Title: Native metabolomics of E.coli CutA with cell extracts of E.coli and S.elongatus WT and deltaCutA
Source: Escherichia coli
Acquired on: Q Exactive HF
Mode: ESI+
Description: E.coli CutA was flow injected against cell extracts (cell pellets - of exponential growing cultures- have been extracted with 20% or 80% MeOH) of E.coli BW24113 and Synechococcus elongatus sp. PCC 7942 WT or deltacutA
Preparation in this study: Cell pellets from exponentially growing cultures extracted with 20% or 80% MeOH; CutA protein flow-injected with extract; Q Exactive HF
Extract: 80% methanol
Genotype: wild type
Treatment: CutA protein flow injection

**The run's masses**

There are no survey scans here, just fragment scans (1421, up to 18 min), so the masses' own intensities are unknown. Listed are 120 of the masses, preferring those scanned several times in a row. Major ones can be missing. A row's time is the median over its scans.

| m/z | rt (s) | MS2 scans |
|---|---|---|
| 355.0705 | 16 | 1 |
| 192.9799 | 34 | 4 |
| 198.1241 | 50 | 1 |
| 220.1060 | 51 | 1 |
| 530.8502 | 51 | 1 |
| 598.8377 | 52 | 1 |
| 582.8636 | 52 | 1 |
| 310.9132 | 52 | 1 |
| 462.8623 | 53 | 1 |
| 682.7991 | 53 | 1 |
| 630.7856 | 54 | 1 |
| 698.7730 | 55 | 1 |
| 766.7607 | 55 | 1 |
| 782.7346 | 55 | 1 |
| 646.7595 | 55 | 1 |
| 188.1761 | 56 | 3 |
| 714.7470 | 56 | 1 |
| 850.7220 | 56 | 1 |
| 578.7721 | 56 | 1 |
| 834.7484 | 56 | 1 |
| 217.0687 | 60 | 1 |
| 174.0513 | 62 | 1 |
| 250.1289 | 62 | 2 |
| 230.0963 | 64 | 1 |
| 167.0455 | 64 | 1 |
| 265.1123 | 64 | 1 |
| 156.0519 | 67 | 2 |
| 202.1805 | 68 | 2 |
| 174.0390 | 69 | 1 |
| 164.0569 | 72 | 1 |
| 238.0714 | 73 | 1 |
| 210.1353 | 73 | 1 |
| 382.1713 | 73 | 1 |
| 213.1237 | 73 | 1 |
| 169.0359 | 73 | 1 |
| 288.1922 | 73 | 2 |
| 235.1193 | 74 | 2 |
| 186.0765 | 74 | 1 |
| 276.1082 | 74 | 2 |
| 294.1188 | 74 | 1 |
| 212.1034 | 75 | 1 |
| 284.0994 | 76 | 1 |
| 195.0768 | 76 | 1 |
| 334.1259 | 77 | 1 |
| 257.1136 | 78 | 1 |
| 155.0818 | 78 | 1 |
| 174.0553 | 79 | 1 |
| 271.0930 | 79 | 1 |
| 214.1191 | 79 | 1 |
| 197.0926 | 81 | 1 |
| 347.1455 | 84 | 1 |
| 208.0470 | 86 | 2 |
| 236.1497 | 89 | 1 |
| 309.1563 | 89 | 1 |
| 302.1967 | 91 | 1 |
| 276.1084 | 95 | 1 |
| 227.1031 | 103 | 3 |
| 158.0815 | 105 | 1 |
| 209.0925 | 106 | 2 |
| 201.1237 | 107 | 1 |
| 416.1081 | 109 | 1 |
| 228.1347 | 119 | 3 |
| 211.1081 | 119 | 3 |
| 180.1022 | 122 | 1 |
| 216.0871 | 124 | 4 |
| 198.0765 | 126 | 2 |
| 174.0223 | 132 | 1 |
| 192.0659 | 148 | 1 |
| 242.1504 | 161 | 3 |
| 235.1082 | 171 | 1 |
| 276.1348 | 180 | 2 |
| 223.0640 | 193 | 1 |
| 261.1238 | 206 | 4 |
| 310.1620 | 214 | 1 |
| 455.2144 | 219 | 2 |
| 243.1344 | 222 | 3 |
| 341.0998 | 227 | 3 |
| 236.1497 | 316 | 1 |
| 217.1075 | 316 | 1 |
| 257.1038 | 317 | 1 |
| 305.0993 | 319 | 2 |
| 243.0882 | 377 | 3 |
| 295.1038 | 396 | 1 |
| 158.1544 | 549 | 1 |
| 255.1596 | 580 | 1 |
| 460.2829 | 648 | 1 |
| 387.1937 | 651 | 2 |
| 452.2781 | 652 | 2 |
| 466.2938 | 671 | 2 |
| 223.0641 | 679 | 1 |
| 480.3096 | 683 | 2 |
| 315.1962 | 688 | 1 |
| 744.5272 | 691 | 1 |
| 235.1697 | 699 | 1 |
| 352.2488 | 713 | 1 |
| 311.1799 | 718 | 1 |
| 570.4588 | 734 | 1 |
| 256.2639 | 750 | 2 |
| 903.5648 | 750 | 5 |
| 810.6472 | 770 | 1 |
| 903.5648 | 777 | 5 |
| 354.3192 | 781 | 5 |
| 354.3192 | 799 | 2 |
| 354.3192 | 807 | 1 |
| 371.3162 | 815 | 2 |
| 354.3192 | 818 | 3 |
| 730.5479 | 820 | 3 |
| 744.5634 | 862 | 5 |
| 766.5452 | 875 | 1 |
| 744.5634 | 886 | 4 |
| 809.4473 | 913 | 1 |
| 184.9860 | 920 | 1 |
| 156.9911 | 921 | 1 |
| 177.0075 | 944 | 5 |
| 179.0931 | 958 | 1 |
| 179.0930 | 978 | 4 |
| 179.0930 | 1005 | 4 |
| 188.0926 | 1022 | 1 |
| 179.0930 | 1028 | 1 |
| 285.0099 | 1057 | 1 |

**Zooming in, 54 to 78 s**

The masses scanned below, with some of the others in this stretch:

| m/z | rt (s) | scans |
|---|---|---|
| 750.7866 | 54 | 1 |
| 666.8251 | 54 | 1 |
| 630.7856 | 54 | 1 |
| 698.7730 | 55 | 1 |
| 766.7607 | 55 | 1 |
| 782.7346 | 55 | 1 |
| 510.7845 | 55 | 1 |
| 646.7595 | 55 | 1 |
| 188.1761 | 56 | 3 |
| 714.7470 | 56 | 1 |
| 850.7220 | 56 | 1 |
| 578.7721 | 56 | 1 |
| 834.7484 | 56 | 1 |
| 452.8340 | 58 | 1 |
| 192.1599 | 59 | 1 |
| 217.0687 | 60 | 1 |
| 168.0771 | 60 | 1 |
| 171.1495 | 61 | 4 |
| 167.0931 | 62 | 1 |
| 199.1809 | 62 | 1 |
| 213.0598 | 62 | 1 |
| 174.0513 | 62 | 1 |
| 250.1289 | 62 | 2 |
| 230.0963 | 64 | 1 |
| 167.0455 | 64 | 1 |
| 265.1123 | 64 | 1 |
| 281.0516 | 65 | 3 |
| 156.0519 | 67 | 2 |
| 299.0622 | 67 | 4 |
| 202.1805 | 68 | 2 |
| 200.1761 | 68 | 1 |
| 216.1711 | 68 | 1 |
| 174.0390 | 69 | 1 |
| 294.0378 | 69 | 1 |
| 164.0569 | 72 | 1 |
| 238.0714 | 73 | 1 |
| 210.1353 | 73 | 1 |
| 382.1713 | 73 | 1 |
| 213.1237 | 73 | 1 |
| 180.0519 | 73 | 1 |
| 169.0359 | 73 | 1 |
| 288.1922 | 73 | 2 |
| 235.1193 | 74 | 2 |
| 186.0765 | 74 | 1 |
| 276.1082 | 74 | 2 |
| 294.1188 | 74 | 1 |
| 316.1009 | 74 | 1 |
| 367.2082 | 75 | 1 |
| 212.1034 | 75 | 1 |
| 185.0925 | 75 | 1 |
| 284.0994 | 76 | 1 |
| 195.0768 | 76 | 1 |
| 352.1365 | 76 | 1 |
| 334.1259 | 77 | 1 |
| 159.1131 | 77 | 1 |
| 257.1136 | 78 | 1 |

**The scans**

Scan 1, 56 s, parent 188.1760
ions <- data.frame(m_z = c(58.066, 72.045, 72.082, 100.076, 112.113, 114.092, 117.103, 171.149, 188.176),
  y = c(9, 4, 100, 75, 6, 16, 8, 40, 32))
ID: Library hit: N1-Acetylspermidine; C9H21N3O; [M+H]+; C(CCNC(C)=O)NCCCCN. Belongs to Organic acids and derivatives / Carboximidic acids and derivatives.
Peaks:
188.176 precursor
171.149 C9H19N2O+ (loss of NH3)
117.103 C5H13N2O+ (loss of C4H9N)
114.092 C6H12NO+ (loss of C3H10N2)
112.113 C7H14N+ (loss of C2H8N2O)
100.076 C5H10NO+ (loss of C4H12N2)
72.082 C4H10N+ (loss of C5H12N2O)
72.045 C3H6NO+ (loss of C6H16N2)
58.066 C3H8N+ (loss of C6H14N2O)

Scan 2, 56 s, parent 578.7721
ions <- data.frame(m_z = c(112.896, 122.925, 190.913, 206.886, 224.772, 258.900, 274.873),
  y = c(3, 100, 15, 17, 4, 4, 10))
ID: Reads as inorganic or metal-containing ion. Estimated probability 0.80.

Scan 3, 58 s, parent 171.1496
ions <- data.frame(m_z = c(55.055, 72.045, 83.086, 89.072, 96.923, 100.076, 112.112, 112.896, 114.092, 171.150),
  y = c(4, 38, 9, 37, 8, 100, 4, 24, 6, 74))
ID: Ion C9H19N2O+, likely [M+H]+ of C9H18N2O; structure open. Estimated probability 0.90.
Ranked candidates for C9H18N2O [M+H]+:
N-(3-pyrrolidin-1-ylpropyl)acetamide, CC(=O)NCCCN1CCCC1 (in silico): 16%
not listed: 84%
Peaks:
171.150 precursor
114.092 C6H12NO+ (loss of C3H7N)
100.076 C5H10NO+ (loss of C4H9N)
89.072 C3H9N2O+ (loss of C6H10)
83.086 C6H11+ (loss of C3H8N2O)
72.045 C3H6NO+ (loss of C6H13N)
55.055 C4H7+ (loss of C5H12N2O)

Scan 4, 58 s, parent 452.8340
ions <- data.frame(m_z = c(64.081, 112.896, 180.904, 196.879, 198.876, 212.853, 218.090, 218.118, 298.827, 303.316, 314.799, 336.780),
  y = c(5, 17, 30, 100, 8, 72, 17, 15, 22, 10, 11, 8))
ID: Reads as inorganic or metal-containing ion. Estimated probability 0.65.

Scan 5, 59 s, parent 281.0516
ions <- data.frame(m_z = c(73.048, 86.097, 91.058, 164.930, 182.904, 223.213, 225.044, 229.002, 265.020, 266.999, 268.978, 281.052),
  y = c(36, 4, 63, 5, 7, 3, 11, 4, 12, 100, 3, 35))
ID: Reads as siloxane background ion. Estimated probability 0.95.

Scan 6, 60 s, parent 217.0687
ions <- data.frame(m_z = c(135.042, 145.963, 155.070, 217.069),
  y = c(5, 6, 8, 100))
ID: Ion formula probably C7H14NaO6+.

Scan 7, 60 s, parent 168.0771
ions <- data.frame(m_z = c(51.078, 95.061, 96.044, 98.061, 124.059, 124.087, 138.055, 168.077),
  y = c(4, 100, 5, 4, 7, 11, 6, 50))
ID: [M+H]+ of C7H9N3O2, probably Spinacine, O=C(O)C1Cc2[nH]cnc2CN1. Estimated probability 0.84. Likely class: Carboxylic acids and derivatives.
Ranked candidates for C7H9N3O2 [M+H]+:
Spinacine, O=C(O)C1Cc2[nH]cnc2CN1: 84%
not listed: 16%
Peaks:
168.077 precursor
124.087 C6H10N3+ (loss of CO2)
96.044 C5H6NO+ (loss of C2H4N2O)
95.061 C5H7N2+ (loss of C2H3NO2)

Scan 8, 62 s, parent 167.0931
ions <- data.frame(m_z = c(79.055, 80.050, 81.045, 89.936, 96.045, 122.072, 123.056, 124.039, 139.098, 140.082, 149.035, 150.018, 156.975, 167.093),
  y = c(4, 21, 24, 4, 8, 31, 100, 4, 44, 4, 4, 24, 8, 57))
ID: Ion C7H11N4O+, likely [M+H]+ of C7H10N4O; structure open. Estimated probability 0.94.
Ranked candidates for C7H10N4O [M+H]+:
4-amino-5-formamidomethyl-2-methylpyrimidine, Cc1ncc(CNC=O)c(N)n1: 39%
CC1Cc2c(n[nH]c2N)NC1=O: 8%
not listed: 53%
Peaks:
167.093 precursor
140.082 C6H10N3O+ (loss of HCN)
139.098 C6H11N4+ (loss of CO)
123.056 C6H7N2O+ (loss of CH4N2)
122.072 C6H8N3+ (loss of CH3NO)
96.045 C5H6NO+ (loss of C2H5N3)
81.045 C4H5N2+ (loss of C3H6N2O)
80.050 C5H6N+ (loss of C2H5N3O)

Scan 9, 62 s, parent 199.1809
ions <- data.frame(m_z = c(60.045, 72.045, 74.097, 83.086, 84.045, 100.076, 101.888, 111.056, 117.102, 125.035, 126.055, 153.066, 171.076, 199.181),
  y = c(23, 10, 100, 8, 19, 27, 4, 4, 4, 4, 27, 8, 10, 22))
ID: Ion C11H23N2O+, likely [M+H]+ of C11H22N2O; structure open. Estimated probability 0.88. Likely class: Organic carbonic acids and derivatives.
Ranked candidates for C11H22N2O [M+H]+:
3-cyclohexyl-1,1-diethylurea, CCN(CC)C(=O)NC1CCCCC1: 20%
not listed: 80%
Peaks:
199.181 precursor
117.102 C5H13N2O+ (loss of C6H10)
100.076 C5H10NO+ (loss of C6H13N)
84.045 C4H6NO+ (loss of C7H17N)
83.086 C6H11+ (loss of C5H12N2O)
74.097 C4H12N+ (loss of C7H11NO)
72.045 C3H6NO+ (loss of C8H17N)
60.045 C2H6NO+ (loss of C9H17N)

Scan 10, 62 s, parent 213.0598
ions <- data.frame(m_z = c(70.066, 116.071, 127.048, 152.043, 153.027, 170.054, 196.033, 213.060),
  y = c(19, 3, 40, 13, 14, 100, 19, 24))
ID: Ion C5H10N4NaO4+, likely [M+Na]+ of C5H10N4O4; structure open. Estimated probability 0.98. Likely class: Carboxylic acids and derivatives.
Ranked candidates for C5H10N4O4 [M+Na]+:
2,3-bis(carbamoylamino)propanoic acid, NC(=O)NCC(NC(N)=O)C(=O)O (in silico): 15%
NC(=O)N(CC(N)C(=O)O)C(N)=O (in silico): 7%
not listed: 78%
Peaks:
213.060 precursor
196.033 C5H7N3NaO4+ (loss of NH3)
170.054 C4H9N3NaO3+ (loss of HNCO)
153.027 C4H6N2NaO3+ (loss of CH4N2O)
152.043 C4H7N3NaO2+ (loss of CH3NO2)
127.048 C3H8N2NaO2+ (loss of C2H2N2O2)
70.066 C4H8N+ (loss of CH2N3NaO4)

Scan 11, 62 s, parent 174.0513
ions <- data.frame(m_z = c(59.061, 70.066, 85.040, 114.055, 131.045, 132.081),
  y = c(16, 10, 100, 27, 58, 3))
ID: Ion C5H8N3O4+, likely [M+H]+ of C5H7N3O4; structure open. Estimated probability 0.77.
Ranked candidates for C5H7N3O4 [M+H]+:
NC(=O)N1C(=O)NCC1C(=O)O (in silico): 20%
not listed: 80%
Peaks:
131.045 C4H7N2O3+ (loss of HNCO)
85.040 C3H5N2O+ (loss of C2H3NO3)
70.066 C4H8N+ (loss of CN2O4)
59.061 C2H7N2+ (loss of C3HNO4)

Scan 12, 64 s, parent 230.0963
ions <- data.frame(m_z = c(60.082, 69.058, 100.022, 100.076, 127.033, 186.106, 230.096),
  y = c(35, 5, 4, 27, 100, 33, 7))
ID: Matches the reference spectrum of Ergothioneine. Formula C9H16N3O2S, ion [M]+, structure C[N+](C)(C)C(Cc1c[nH]c(=S)[nH]1)C(=O)O. Belongs to Carboxylic acids and derivatives.
Peaks:
230.096 precursor
186.106 C8H16N3S+ (loss of CO2)
127.033 C5H7N2S+ (loss of C4H9NO2)
100.022 C4H6NS+ (loss of C5H10N2O2)
60.082 C3H10N+ protonated trimethylamine

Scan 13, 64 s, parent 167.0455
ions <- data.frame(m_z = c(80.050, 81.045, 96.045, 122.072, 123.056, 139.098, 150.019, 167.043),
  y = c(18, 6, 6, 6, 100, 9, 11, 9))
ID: Ion C7H7N2O3+, likely [M+H]+ of C7H6N2O3; structure open. Estimated probability 0.92. Likely class: Pyridines and derivatives.
Peaks:
150.019 C7H4NO3+ (loss of NH3)
123.056 C6H7N2O+ (loss of CO2)
96.045 C5H6NO+ (loss of C2HNO2)
81.045 C4H5N2+ (loss of C3H2O3)
80.050 C5H6N+ (loss of C2HNO3)

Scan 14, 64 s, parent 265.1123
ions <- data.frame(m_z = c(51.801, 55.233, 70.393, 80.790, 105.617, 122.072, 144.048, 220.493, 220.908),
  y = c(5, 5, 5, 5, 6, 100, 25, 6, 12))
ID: Ion formula C12H17N4OS+; adduct and structure open. Estimated probability 0.99. Likely class: Diazines.
Peaks:
144.048 C6H10NOS+ (loss of C6H7N3)
122.072 C6H8N3+ (loss of C6H9NOS)

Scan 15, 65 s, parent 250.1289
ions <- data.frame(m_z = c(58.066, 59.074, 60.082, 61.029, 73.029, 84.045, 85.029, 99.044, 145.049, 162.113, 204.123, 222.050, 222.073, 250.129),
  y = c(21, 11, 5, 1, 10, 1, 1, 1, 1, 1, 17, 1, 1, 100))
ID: Ion formula C10H20NO6+; adduct and structure open. Estimated probability 1.00.
Peaks:
250.129 precursor
204.123 C9H18NO4+ (loss of CH2O2)
162.113 C7H16NO3+ (loss of C3H4O3)
145.049 C6H9O4+ (loss of C4H11NO2)
85.029 C4H5O2+ (loss of C6H15NO4)
84.045 C4H6NO+ (loss of C6H14O5)
73.029 C3H5O2+ (loss of C7H15NO4)
61.029 C2H5O2+ (loss of C8H15NO4)
60.082 C3H10N+ (loss of C7H10O6)
58.066 C3H8N+ (loss of C7H12O6)

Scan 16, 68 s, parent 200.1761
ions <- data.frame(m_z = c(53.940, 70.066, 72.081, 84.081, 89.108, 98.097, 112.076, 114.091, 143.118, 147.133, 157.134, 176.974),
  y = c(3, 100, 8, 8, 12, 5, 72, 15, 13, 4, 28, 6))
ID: Ion C10H22N3O+, likely [M+H]+ of C10H21N3O; structure open. Estimated probability 0.72.
Peaks:
157.134 C8H17N2O+ (loss of C2H5N)
143.118 C7H15N2O+ (loss of C3H7N)
114.091 C6H12NO+ (loss of C4H10N2)
112.076 C6H10NO+ (loss of C4H12N2)
98.097 C6H12N+ (loss of C4H10N2O)
89.108 C4H13N2+ (loss of C6H9NO)
84.081 C5H10N+ (loss of C5H12N2O)
72.081 C4H10N+ (loss of C6H12N2O)
70.066 C4H8N+ (loss of C6H14N2O)

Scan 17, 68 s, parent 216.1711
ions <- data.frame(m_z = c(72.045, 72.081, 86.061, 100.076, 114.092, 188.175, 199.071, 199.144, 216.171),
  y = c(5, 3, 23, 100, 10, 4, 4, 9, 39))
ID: Ion formula C10H22N3O2+; adduct and structure open. Estimated probability 0.97.
Peaks:
216.171 precursor
199.144 C10H19N2O2+ (loss of NH3)
114.092 C6H12NO+ (loss of C4H10N2O)
100.076 C5H10NO+ (loss of C5H12N2O)
86.061 C4H8NO+ (loss of C6H14N2O)
72.045 C3H6NO+ (loss of C7H16N2O)

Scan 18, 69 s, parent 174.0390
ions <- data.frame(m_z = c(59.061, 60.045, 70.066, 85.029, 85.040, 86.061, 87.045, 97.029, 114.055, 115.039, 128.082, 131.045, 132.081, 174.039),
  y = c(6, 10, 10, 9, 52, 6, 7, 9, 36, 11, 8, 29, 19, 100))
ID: Ion formula C5H5N5NaO+; adduct and structure open. This ion alone may not settle the call.

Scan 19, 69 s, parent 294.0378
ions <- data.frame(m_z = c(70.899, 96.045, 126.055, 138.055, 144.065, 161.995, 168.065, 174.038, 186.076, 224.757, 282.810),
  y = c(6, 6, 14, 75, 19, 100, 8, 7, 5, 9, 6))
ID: Ranked ion formulas (unconfirmed): C9H13NO8P+ 0.87; C11H13KNO6+ 0.08. Top candidate: [M+H]+ of C9H12NO8P. Assuming C9H13NO8P+: assigned ions: 186.076 C8H12NO4+, 168.065 C8H10NO3+, 161.995 C4H5NO4P+, 144.065 C6H10NO3+, 138.055 C7H8NO2+, 126.055 C6H8NO2+, 96.045 C5H6NO+. Mass differences fit C5H8O4 to 161.995.

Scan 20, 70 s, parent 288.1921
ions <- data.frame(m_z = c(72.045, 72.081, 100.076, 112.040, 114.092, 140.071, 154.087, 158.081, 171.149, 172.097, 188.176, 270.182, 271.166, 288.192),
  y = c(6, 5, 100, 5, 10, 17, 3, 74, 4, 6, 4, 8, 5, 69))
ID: Tentatively N1-succinyl,N8-acetylspermidine, CC(=O)NCCCCNCCCNC(=O)CCC(=O)O (C13H25N3O4, [M+H]+). Estimated probability 0.56.
Ranked candidates for C13H25N3O4 [M+H]+:
N1-succinyl,N8-acetylspermidine, CC(=O)NCCCCNCCCNC(=O)CCC(=O)O: 56%
N1-acetyl,N8-succinylspermidine, CC(=O)NCCCNCCCCNC(=O)CCC(=O)O: 10%
not listed: 34%
Peaks:
288.192 precursor
271.166 C13H23N2O4+ (loss of NH3)
270.182 C13H24N3O3+ (loss of H2O)
188.176 C9H22N3O+ (loss of C4H4O3)
172.097 C8H14NO3+ (loss of C5H12N2O)
171.149 C9H19N2O+ (loss of C4H7NO3)
158.081 C7H12NO3+ (loss of C6H14N2O)
140.071 C7H10NO2+ (loss of C6H16N2O2)
114.092 C6H12NO+ (loss of C7H14N2O3)
112.040 C5H6NO2+ (loss of C8H20N2O2)
100.076 C5H10NO+ (loss of C8H16N2O3)
72.081 C4H10N+
72.045 C3H6NO+

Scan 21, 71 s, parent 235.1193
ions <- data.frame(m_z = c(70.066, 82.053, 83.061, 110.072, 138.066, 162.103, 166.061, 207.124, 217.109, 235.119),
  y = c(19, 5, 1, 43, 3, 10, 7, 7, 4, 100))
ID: Ion formula C11H15N4O2+; adduct and structure open. Estimated probability 1.00. Likely class: Carboxylic acids and derivatives.
Peaks:
235.119 precursor
217.109 C11H13N4O+ (loss of H2O)
207.124 C10H15N4O+ (loss of CO)
166.061 C7H8N3O2+ (loss of C4H7N)
162.103 C9H12N3+ (loss of C2H3NO2)
138.066 C6H8N3O+ (loss of C5H7NO)
110.072 C5H8N3+ (loss of C6H7NO2)
70.066 C4H8N+ (loss of C7H7N3O2)

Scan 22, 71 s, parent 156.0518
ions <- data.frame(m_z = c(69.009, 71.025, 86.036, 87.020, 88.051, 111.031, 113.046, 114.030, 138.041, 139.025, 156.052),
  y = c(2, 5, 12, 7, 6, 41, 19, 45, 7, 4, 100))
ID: Ion C4H6N5O2+, likely [M+H]+ of C4H5N5O2; structure open. Estimated probability 0.99.
Ranked candidates for C4H5N5O2 [M+H]+:
2,4-diamino-5-nitroso-1H-pyrimidin-6-one, Nc1nc(N)c(N=O)c(=O)[nH]1: 45%
Nc1nc(O)nc(NC=O)n1 (in silico): 8%
4-amino-6-oxo-1H-1,3,5-triazine-2-carboxamide, NC(=O)c1nc(N)nc(=O)[nH]1: 4%
1-(2,5-dioxoimidazolidin-4-ylidene)guanidine, N=C(N)N=C1NC(=O)NC1=O: 3%
not listed: 40%
Peaks:
156.052 precursor
139.025 C4H3N4O2+ (loss of NH3)
114.030 C3H4N3O2+ (loss of CH2N2)
87.020 C2H3N2O2+ (loss of C2H3N3)
71.025 C2H3N2O+ (loss of C2H3N3O)
69.009 C2HN2O+ (loss of C2H5N3O)

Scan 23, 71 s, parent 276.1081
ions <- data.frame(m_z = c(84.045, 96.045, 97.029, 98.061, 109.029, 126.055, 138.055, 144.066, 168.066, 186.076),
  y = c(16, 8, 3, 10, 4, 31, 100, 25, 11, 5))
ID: [M+H-H2O]+ of C11H19NO8, probably N-Acetylmuramic Acid, CC(=O)NC1C(O)OC(CO)C(O)C1OC(C)C(=O)O. Estimated probability 0.77. Likely class: Organooxygen compounds.
Ranked candidates:
N-Acetylmuramic Acid, CC(=O)NC1C(O)OC(CO)C(O)C1OC(C)C(=O)O as [M+H-H2O]+: 77%
CC(O)=NC1C2OCC(O2)C(O)C1OC(C)C(=O)O as [M+H]+: 13%
not listed: 10%
Peaks:
186.076 C8H12NO4+ (loss of C3H6O3)
168.066 C8H10NO3+ (loss of C3H8O4)
144.066 C6H10NO3+ (loss of C5H8O4)
138.055 C7H8NO2+ (loss of C4H10O5)
126.055 C6H8NO2+ (loss of C5H10O5)
109.029 C6H5O2+ (loss of C5H13NO5)
98.061 C5H8NO+ (loss of C6H10O6)
96.045 C5H6NO+ (loss of C6H12O6)
84.045 C4H6NO+ (loss of C7H12O6)

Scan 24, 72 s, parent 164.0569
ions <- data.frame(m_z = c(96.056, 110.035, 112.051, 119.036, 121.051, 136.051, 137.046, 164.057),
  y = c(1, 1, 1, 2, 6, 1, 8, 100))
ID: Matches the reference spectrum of Pterin. Formula C6H5N5O, ion [M+H]+, structure Nc1nc(=O)c2nccnc2[nH]1. Belongs to Organoheterocyclic compounds / Pteridines and derivatives.
Peaks:
164.057 precursor
137.046 C5H5N4O+ (loss of HCN)
121.051 C5H5N4+ (loss of HNCO)
119.036 C5H3N4+ (loss of CH3NO)
110.035 C4H4N3O+ (loss of C2H2N2)
96.056 C4H6N3+ (loss of C2N2O)

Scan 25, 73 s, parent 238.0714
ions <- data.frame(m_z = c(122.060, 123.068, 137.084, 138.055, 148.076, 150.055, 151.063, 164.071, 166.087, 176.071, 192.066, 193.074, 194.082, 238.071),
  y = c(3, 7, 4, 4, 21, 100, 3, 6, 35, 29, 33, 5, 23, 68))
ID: Ion C11H12NO5+, likely [M+H]+ of C11H11NO5; structure open. Estimated probability 0.85.
Peaks:
238.071 precursor
194.082 C10H12NO3+ (loss of CO2)
192.066 C10H10NO3+ (loss of CH2O2)
176.071 C10H10NO2+ (loss of CH2O3)
166.087 C9H12NO2+ (loss of C2O3)
164.071 C9H10NO2+ (loss of C2H2O3)
150.055 C8H8NO2+ (loss of C3H4O3)
148.076 C9H10NO+ (loss of C2H2O4)

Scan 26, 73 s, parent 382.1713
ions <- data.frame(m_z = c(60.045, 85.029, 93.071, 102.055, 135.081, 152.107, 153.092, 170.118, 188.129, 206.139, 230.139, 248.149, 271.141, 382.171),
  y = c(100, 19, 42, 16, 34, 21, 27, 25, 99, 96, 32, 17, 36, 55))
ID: Ion C15H28NO10+, likely [M+H]+ of C15H27NO10; structure open. Estimated probability 0.88.
Peaks:
382.171 precursor
271.141 C13H21NO5+•
230.139 C11H20NO4+ (loss of C4H8O6)
206.139 C9H20NO4+ (loss of C6H8O6)
188.129 C9H18NO3+ (loss of C6H10O7)
170.118 C9H16NO2+
153.092 C9H13O2+
152.107 C9H14NO+
135.081 C9H11O+
102.055 C4H8NO2+
93.071 C7H9+
85.029 C4H5O2+
60.045 C2H6NO+

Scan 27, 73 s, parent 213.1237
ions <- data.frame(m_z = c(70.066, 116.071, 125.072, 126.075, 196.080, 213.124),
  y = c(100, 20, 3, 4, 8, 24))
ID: [M+H]+ of C10H16N2O3; a weak lead is Pro-Pro, O=C(O)C1CCCN1C(=O)C1CCCN1 or something close to it. Estimated probability 0.60. Likely class: Carboxylic acids and derivatives.
Peaks:
213.124 precursor
116.071 C5H10NO2+ (loss of C5H7NO)
70.066 C4H8N+ (loss of C6H9NO3)

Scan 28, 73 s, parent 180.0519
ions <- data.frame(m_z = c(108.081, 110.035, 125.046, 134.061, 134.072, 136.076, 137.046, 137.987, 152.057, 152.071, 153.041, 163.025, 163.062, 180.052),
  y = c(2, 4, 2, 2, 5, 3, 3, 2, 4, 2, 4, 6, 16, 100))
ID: Ion formula C6H6N5O2+; adduct and structure open.

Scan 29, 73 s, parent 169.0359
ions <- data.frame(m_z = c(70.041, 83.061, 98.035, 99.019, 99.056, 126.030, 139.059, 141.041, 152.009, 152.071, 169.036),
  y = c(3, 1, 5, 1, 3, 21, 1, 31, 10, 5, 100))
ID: Uric acid, C5H4N4O3, [M+H]+, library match (level 2). SMILES O=c1[nH]c(=O)c2[nH]c(=O)[nH]c2[nH]1. (Organoheterocyclic compounds / Imidazopyrimidines).
Peaks:
169.036 precursor
141.041 C4H5N4O2+ (loss of CO)
126.030 C4H4N3O2+ (loss of HNCO)
98.035 C3H4N3O+ (loss of C2HNO2)

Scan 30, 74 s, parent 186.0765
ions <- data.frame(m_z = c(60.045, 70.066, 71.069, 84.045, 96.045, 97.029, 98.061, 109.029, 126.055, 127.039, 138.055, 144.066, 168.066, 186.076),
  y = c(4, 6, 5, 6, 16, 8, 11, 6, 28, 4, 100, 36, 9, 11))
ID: Ion formula C8H12NO4+; adduct and structure open. Estimated probability 1.00. Likely class: Organooxygen compounds.
Peaks:
186.076 precursor
168.066 C8H10NO3+ (loss of H2O)
144.066 C6H10NO3+ (loss of C2H2O)
138.055 C7H8NO2+ (loss of CH4O2)
127.039 C6H7O3+ (loss of C2H5NO)
126.055 C6H8NO2+ (loss of C2H4O2)
109.029 C6H5O2+ (loss of C2H7NO2)
98.061 C5H8NO+ (loss of C3H4O3)
97.029 C5H5O2+ (loss of C3H7NO2)
96.045 C5H6NO+ (loss of C3H6O3)
84.045 C4H6NO+ (loss of C4H6O3)
70.066 C4H8N+ (loss of C4H4O4)
60.045 C2H6NO+ (loss of C6H6O3)

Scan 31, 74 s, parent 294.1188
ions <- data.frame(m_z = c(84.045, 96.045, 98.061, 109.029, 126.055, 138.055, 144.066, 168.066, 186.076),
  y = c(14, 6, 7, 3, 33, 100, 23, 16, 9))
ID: Elutes with scan 23, and together they fit one molecule, C11H19NO8, as [M+H-H2O]+ there and [M+H]+ here. [M+H]+ of N-Acetylmuramic Acid (C11H19NO8); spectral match. O1C(O)C(N=C(C)O)C(OC(C)C(=O)O)C(O)C1CO. Compound class: Organic oxygen compounds > Organooxygen compounds.
Peaks:
186.076 C8H12NO4+ (loss of C3H8O4)
168.066 C8H10NO3+
144.066 C6H10NO3+ (loss of C5H10O5)
138.055 C7H8NO2+
126.055 C6H8NO2+ (loss of C5H12O6)
109.029 C6H5O2+
98.061 C5H8NO+ (loss of C6H12O7)
96.045 C5H6NO+ (loss of C6H14O7)
84.045 C4H6NO+

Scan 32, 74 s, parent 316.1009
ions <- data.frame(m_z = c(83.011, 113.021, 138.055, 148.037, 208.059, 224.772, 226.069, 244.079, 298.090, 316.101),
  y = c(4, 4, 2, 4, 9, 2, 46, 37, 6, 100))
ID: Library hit: N-Acetylmuramic Acid; C11H19NO8; [M+Na]+; CC(O)=NC1C(O)OC(CO)C(O)C1OC(C)C(=O)O. Compound class: Organic oxygen compounds > Organooxygen compounds.
Peaks:
316.101 precursor
298.090 C11H17NNaO7+ (loss of H2O)
244.079 C8H15NNaO6+ (loss of C3H4O2)
226.069 C8H13NNaO5+ (loss of C3H6O3)
208.059 C8H11NNaO4+ (loss of C3H8O4)
148.037 C6H7NNaO2+ (loss of C5H12O6)
138.055 C7H8NO2+
113.021 C3H6NaO3+
83.011 C2H4NaO2+

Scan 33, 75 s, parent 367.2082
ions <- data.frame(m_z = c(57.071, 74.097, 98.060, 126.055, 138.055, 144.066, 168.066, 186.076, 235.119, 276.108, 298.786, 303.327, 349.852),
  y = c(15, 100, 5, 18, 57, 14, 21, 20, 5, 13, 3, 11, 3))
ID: Ion formula probably C15H31N2O8+. Estimated probability 0.63.
Peaks:
235.119 C10H19O6+ (loss of C5H12N2O2)
186.076 C8H12NO4+
168.066 C8H10NO3+
144.066 C6H10NO3+
138.055 C7H8NO2+
126.055 C6H8NO2+
98.060 C5H8NO+
74.097 C4H12N+
57.071 C4H9+

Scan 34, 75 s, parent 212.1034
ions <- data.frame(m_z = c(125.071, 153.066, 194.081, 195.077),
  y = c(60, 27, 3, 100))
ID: Ion C9H14N3O3+, likely [M+H]+ of C9H13N3O3; structure open. Estimated probability 0.96. Likely class: Carboxylic acids and derivatives.
Ranked candidates for C9H13N3O3 [M+H]+:
NC(=O)CC1NC(=O)C2CCCN2C1=O (in silico): 12%
not listed: 88%
Peaks:
195.077 C9H11N2O3+ (loss of NH3)
153.066 C7H9N2O2+ (loss of C2H5NO)
125.071 C6H9N2O+ (loss of C3H5NO2)

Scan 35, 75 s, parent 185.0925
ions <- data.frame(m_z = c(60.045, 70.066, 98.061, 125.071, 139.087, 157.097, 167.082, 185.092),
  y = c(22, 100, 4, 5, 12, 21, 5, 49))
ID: Ion formula C8H13N2O3+; adduct and structure open. Estimated probability 1.00. Likely class: Carboxylic acids and derivatives.
Ranked candidates for C8H12N2O3 [M+H]+:
O=C1NC(CO)C(=O)N2CCCC12: 47%
not listed: 53%
Peaks:
185.092 precursor
167.082 C8H11N2O2+ (loss of H2O)
157.097 C7H13N2O2+ (loss of CO)
139.087 C7H11N2O+ (loss of CH2O2)
125.071 C6H9N2O+ (loss of C2H4O2)
98.061 C5H8NO+ (loss of C3H5NO2)
70.066 C4H8N+ (loss of C4H5NO3)
60.045 C2H6NO+ (loss of C6H7NO2)

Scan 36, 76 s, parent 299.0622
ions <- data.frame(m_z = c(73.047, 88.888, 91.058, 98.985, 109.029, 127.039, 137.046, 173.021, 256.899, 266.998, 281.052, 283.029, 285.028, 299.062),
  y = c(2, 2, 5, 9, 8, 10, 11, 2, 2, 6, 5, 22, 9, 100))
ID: Mass differences fit H2O to 281.052. Small ions: 137.046 C5H5N4O+, 127.039 C6H7O3+, 109.029 C6H5O2+.

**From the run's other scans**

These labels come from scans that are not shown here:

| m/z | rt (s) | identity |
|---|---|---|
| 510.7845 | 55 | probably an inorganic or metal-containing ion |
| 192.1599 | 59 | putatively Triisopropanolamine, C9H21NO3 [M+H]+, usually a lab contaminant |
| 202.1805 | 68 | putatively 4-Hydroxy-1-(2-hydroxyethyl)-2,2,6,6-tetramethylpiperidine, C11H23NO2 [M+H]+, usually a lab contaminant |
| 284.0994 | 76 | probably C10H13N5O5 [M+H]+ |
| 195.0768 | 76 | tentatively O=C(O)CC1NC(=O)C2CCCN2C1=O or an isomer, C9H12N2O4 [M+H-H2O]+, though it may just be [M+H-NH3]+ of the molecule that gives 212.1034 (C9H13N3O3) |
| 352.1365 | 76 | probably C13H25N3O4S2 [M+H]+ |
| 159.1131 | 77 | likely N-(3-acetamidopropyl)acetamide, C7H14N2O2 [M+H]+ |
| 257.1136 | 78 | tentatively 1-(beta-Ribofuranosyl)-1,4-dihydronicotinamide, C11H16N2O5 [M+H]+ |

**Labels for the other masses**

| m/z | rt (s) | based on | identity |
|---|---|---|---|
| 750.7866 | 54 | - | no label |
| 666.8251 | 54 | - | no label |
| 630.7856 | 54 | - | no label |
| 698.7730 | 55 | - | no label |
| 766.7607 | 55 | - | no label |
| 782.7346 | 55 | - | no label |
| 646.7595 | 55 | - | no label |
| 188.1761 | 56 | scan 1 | putatively N1-Acetylspermidine, C9H21N3O [M+H]+ |
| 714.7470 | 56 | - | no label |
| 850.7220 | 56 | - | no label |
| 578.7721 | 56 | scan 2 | probably an inorganic or metal-containing ion |
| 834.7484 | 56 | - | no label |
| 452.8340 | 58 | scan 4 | probably an inorganic or metal-containing ion |
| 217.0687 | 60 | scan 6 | tentatively C7H14NaO6+ |
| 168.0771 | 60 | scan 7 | likely Spinacine, C7H9N3O2 [M+H]+ |
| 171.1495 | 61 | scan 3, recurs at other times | probably C9H18N2O [M+H]+ (perhaps background, or a peak's tail) |
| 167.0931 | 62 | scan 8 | probably C7H10N4O [M+H]+ |
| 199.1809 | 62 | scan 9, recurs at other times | probably C11H22N2O [M+H]+ (perhaps background, or a peak's tail) |
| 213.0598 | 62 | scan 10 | probably C5H10N4O4 [M+Na]+ |
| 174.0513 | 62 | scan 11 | probably C5H7N3O4 [M+H]+ |
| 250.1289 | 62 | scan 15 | C10H20NO6+ |
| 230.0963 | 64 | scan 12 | putatively Ergothioneine, C9H16N3O2S [M]+ |
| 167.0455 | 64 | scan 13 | probably C7H6N2O3 [M+H]+ |
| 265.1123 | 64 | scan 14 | C12H17N4OS+ |
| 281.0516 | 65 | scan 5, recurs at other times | probably a siloxane background ion (perhaps background, or a peak's tail) |
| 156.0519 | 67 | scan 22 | probably C4H5N5O2 [M+H]+ |
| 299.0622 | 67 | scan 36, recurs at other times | no label (perhaps background, or a peak's tail) |
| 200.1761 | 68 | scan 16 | probably C10H21N3O [M+H]+ |
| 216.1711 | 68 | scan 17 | C10H22N3O2+ |
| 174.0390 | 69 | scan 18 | probably C5H5N5NaO+ |
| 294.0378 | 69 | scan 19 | no label |
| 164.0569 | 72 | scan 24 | putatively Pterin, C6H5N5O [M+H]+ |
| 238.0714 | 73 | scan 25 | probably C11H11NO5 [M+H]+ |
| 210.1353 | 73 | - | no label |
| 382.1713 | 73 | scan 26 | probably C15H27NO10 [M+H]+ |
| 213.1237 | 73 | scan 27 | tentatively Pro-Pro or an isomer, C10H16N2O3 [M+H]+ |
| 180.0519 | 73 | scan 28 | probably C6H6N5O2+ |
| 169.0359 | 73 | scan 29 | putatively Uric acid, C5H4N4O3 [M+H]+ |
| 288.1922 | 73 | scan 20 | tentatively N1-succinyl,N8-acetylspermidine, C13H25N3O4 [M+H]+ |
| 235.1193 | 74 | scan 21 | C11H15N4O2+ |
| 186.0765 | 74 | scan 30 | C8H12NO4+ |
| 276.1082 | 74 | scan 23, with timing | probably [M+H-H2O]+ of the molecule that gives 294.1188 (putatively N-Acetylmuramic Acid) |
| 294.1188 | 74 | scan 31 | putatively N-Acetylmuramic Acid, C11H19NO8 [M+H]+ |
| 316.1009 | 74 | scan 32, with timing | probably [M+Na]+ of the molecule that gives 294.1188 (putatively N-Acetylmuramic Acid) |
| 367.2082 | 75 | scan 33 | tentatively C15H31N2O8+ |
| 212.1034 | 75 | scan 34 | probably C9H13N3O3 [M+H]+ |
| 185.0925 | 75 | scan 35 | C8H13N2O3+ |
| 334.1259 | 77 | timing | probably [M+H-H2O]+ of the molecule that gives 352.1365 (C13H25N3O4S2) |

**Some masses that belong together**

- At 74 s, 3 masses probably come from one molecule, putatively N-Acetylmuramic Acid (C11H19NO8): 294.1188 [M+H]+, 316.1009 [M+Na]+ and 276.1082 [M+H-H2O]+.
- At 76 s, 2 masses probably come from one molecule, C13H25N3O4S2: 352.1365 [M+H]+ and 334.1259 [M+H-H2O]+.